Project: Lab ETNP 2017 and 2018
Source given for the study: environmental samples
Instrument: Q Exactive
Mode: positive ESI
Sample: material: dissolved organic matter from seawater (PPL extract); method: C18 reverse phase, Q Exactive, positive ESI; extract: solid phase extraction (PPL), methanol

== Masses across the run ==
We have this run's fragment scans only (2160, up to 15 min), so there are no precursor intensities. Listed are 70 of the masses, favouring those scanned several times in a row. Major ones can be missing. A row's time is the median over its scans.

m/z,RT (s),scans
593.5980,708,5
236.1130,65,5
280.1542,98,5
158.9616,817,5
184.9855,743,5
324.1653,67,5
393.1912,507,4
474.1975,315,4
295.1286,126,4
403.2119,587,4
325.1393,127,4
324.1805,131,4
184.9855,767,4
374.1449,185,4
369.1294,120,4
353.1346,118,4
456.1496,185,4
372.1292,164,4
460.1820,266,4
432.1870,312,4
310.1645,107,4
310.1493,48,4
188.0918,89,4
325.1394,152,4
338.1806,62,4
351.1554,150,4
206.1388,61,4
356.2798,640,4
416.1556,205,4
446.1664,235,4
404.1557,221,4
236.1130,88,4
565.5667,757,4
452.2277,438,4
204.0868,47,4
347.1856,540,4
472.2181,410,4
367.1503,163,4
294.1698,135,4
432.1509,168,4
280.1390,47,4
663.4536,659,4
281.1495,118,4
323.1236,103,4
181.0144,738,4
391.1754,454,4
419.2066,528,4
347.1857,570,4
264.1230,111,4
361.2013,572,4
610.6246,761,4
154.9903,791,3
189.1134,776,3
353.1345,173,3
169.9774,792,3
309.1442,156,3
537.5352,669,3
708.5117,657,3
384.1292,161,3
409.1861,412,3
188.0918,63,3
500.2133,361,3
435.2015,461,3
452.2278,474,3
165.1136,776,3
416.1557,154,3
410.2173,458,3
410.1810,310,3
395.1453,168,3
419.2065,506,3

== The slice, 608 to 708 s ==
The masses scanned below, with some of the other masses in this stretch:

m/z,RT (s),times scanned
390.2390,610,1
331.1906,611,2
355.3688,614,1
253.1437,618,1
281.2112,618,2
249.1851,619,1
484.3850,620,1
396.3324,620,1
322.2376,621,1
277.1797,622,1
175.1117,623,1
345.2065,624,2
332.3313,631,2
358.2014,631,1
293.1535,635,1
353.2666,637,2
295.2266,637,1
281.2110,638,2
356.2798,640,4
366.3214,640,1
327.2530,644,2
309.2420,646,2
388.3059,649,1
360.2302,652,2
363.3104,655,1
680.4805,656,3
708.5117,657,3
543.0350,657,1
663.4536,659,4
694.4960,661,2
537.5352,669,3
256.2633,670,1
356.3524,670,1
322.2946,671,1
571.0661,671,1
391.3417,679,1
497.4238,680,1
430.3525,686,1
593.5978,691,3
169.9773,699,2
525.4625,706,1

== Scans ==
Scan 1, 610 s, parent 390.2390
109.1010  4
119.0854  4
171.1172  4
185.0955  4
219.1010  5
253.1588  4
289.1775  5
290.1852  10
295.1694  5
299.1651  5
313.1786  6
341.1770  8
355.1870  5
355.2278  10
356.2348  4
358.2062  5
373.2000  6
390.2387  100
By mass alone: 171.1172 C13H15+, 119.0854 C9H11+, 109.1010 C8H13+. No confident formula. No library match.

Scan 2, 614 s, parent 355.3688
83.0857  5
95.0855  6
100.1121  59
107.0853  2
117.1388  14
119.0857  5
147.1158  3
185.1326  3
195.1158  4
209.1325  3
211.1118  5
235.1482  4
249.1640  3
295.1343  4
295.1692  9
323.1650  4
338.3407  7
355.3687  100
[M+H]+ of C22H46N2O; a weak lead is N-(6-aminohexyl)hexadecanamide, CCCCCCCCCCCCCCCC(=O)NCCCCCCN or something close to it. Estimated probability 0.52.
Annotated peaks:
- 83.0857 C6H11+
- 95.0855 C7H11+
- 100.1121 C6H14N+
- 107.0853 C8H11+
- 117.1388 C6H17N2+
- 119.0857 C9H11+
- 338.3407 C22H44NO+ loss of NH3
- 355.3687 precursor
Candidates for C22H46N2O [M+H]+, with the chance of each:
- N-(6-aminohexyl)hexadecanamide, CCCCCCCCCCCCCCCC(=O)NCCCCCCN: 0.23
- none of these: 0.77

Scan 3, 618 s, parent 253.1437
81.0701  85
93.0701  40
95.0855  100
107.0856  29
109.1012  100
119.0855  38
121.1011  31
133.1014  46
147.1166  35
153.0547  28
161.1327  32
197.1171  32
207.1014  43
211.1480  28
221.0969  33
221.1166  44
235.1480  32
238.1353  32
C14H21O4+; most likely C14H20O4 as [M+H]+. No structure assigned. Estimated probability 0.71.
Annotated peaks:
- 81.0701 C6H9+ loss of C8H12O4
- 93.0701 C7H9+ loss of C7H12O4
- 95.0855 C7H11+ loss of C7H10O4
- 107.0856 C8H11+ loss of C6H10O4
- 109.1012 C8H13+ loss of C6H8O4
- 119.0855 C9H11+ loss of C5H10O4
- 121.1011 C9H13+ loss of C5H8O4
- 133.1014 C10H13+ loss of C4H8O4
- 147.1166 C11H15+ loss of C3H6O4
- 153.0547 C8H9O3+ loss of C6H12O
- 161.1327 C12H17+ loss of C2H4O4
- 197.1171 C11H17O3+ loss of C3H4O
- 207.1014 C12H15O3+ loss of C2H6O
- 221.1166 C13H17O3+ loss of CH4O

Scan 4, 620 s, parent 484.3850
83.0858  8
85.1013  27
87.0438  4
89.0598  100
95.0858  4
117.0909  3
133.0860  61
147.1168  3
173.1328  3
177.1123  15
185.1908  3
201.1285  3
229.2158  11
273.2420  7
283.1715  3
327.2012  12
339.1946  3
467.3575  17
[M+NH4]+ of C24H50O8; a weak lead is CCCCCCCCCCOCCOCCOCCOCCOCCOCCOCCO or something close to it. Estimated probability 0.64. Likely class: Organooxygen compounds.
Annotated peaks:
- 83.0858 C6H11+
- 85.1013 C6H13+
- 89.0598 C4H9O2+
- 95.0858 C7H11+
- 133.0860 C6H13O3+
- 177.1123 C8H17O4+
- 229.2158 C14H29O2+
- 327.2012 C14H31O8+ loss of C10H23N
- 467.3575 C24H51O8+ loss of NH3

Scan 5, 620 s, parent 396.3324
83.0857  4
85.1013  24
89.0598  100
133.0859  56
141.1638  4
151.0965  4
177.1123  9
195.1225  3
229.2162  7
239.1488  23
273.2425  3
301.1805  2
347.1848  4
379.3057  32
[M+NH4]+ of C20H42O6; a weak lead is 2-[2-[2-[2-(2-decoxyethoxy)ethoxy]ethoxy]ethoxy]ethanol, CCCCCCCCCCOCCOCCOCCOCCOCCO or something close to it. Estimated probability 0.51. Likely class: Organooxygen compounds.
Annotated peaks:
- 85.1013 C6H13+
- 89.0598 C4H9O2+
- 133.0859 C6H13O3+
- 151.0965 C6H15O4+
- 177.1123 C8H17O4+
- 239.1488 C10H23O6+ loss of C10H23N
- 379.3057 C20H43O6+ loss of NH3

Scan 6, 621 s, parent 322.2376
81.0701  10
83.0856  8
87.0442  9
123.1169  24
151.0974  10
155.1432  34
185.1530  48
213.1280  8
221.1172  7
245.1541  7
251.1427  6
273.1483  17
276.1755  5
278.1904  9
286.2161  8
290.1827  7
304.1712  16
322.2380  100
Tentative composition C19H32NO3+. Estimated probability 0.84.
Annotated peaks:
- 81.0701 C6H9+
- 83.0856 C6H11+
- 87.0442 C4H7O2+
- 123.1169 C9H15+ loss of C10H17NO3
- 155.1432 C10H19O+ loss of C9H13NO2
- 185.1530 C11H21O2+ loss of C8H11NO
- 221.1172 C13H17O3+ loss of C6H15N
- 245.1541 C16H21O2+
- 286.2161 C19H28NO+ loss of 2 H2O
- 322.2380 precursor

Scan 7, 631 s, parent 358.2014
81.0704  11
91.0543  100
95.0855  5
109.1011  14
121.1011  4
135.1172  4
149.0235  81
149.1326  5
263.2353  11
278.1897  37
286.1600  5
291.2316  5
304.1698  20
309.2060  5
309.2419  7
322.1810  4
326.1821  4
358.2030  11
The ion is C21H28NO4+. Estimated probability 0.94.
Annotated peaks:
- 81.0704 C6H9+
- 91.0543 C7H7+
- 95.0855 C7H11+
- 109.1011 C8H13+
- 121.1011 C9H13+
- 135.1172 C10H15+
- 149.0235 C8H5O3+
- 149.1326 C11H17+
- 278.1897 C20H24N+ loss of CH4O4
- 286.1600 C21H20N+
- 304.1698 C21H22NO+ loss of 3 H2O
- 322.1810 C21H24NO2+ loss of 2 H2O
- 358.2030 precursor

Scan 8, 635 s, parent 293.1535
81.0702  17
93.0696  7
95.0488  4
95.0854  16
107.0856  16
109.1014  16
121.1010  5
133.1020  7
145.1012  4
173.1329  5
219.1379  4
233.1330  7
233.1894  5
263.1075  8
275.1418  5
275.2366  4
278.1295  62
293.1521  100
The ion is C20H21O2+. Estimated probability 0.99.
Annotated peaks:
- 81.0702 C6H9+
- 93.0696 C7H9+
- 95.0488 C6H7O+ loss of C14H14O
- 95.0854 C7H11+ loss of C13H10O2
- 107.0856 C8H11+ loss of C12H10O2
- 109.1014 C8H13+ loss of C12H8O2
- 121.1010 C9H13+ loss of C11H8O2
- 133.1020 C10H13+ loss of C10H8O2
- 145.1012 C11H13+ loss of C9H8O2
- 173.1329 C13H17+ loss of C7H4O2
- 233.1330 C18H17+ loss of C2H4O2
- 263.1075 C18H15O2+ loss of C2H6
- 275.1418 C20H19O+ loss of H2O
- 278.1295 C19H18O2+•
- 293.1521 precursor

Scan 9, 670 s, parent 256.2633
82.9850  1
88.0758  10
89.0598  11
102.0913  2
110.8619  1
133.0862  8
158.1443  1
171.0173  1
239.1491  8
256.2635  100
The ion is C16H34NO+.

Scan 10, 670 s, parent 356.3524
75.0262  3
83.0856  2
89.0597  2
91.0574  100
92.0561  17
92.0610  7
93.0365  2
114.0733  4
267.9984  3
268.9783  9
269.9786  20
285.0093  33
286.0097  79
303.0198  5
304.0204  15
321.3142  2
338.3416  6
The ion is C22H46NO2+. A better scan would help confirm this. Much of the strong signal is not assigned to this ion.

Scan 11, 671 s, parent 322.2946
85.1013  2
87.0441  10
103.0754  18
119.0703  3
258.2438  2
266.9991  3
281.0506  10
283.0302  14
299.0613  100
Reads as siloxane background ion. Estimated probability 0.95.

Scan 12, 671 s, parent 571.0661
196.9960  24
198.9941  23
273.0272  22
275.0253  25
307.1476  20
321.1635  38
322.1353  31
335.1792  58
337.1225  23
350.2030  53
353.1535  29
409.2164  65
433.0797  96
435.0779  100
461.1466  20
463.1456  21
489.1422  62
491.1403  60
Tentative composition C29H31Br2O2+. What was isolated is the M+2 isotope of that ion.

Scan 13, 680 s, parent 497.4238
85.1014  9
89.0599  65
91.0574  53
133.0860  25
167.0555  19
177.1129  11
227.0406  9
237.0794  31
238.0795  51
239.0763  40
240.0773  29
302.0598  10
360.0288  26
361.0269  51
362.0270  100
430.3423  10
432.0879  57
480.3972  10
The ion is C26H58NO7+. What was isolated is the M+1 isotope of that ion.

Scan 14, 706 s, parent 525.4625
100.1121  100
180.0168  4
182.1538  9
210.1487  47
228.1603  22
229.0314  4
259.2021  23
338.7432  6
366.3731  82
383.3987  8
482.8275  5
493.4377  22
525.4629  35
C31H61N2O4+; most likely C31H60N2O4 as [M+H]+. No structure assigned. Estimated probability 0.96. Likely class: Fatty Acyls.
Annotated peaks:
- 100.1121 C6H14N+
- 182.1538 C11H20NO+
- 210.1487 C12H20NO2+
- 228.1603 C12H22NO3+
- 259.2021 C13H27N2O3+
- 366.3731 C24H48NO+ loss of C7H13NO3
- 383.3987 C24H51N2O+ loss of C7H10O3
- 493.4377 C30H57N2O3+ loss of CH4O
- 525.4629 precursor

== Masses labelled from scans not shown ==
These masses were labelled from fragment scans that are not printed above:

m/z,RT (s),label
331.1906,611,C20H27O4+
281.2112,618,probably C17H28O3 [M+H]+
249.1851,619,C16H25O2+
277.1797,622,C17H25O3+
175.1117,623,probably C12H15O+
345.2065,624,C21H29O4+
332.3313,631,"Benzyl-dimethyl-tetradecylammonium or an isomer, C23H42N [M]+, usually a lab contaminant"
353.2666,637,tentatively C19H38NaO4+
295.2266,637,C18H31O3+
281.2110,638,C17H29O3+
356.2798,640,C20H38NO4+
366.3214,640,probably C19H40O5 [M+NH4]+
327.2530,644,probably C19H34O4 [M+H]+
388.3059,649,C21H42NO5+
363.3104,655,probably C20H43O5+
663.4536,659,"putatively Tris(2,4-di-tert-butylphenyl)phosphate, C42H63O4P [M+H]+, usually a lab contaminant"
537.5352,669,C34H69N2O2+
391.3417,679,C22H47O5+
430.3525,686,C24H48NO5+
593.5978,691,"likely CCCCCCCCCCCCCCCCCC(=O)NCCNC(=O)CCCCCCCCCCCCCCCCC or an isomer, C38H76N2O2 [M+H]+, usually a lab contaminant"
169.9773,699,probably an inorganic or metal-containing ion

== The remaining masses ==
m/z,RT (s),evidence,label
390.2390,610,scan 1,unlabelled
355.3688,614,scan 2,"tentatively N-(6-aminohexyl)hexadecanamide or an isomer, C22H46N2O [M+H]+, usually a lab contaminant"
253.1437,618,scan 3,probably C14H20O4 [M+H]+
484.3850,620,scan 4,"tentatively CCCCCCCCCCOCCOCCOCCOCCOCCOCCOCCO or an isomer, C24H50O8 [M+NH4]+, usually a lab contaminant"
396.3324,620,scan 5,"tentatively 2-[2-[2-[2-(2-decoxyethoxy)ethoxy]ethoxy]ethoxy]ethanol or an isomer, C20H42O6 [M+NH4]+, usually a lab contaminant"
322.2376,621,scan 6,tentatively C19H32NO3+
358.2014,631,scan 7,C21H28NO4+
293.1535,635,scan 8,C20H21O2+
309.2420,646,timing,probably [M+H-H2O]+ of the molecule that gives 327.2530 (C19H34O4)
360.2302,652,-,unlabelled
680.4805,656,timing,"probably [M+NH4]+ of the molecule that gives 663.4536 (putatively Tris(2,4-di-tert-butylphenyl)phosphate), usually a lab contaminant"
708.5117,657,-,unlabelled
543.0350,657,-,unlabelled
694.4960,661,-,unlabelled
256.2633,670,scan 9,probably C16H34NO+
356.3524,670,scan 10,probably C22H46NO2+ (the spectrum may be mixed)
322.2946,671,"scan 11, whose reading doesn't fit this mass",unlabelled
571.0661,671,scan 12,perhaps an isotope peak of C29H31Br2O2+
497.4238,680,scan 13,perhaps an isotope peak of C26H58NO7+
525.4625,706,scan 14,probably C31H60N2O4 [M+H]+

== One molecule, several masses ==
- At 644 s, 2 masses probably come from one molecule, C19H34O4: 327.2530 [M+H]+ and 309.2420 [M+H-H2O]+.
- At 659 s, 2 masses probably come from one molecule, putatively Tris(2,4-di-tert-butylphenyl)phosphate (C42H63O4P), usually a lab contaminant: 663.4536 [M+H]+ and 680.4805 [M+NH4]+.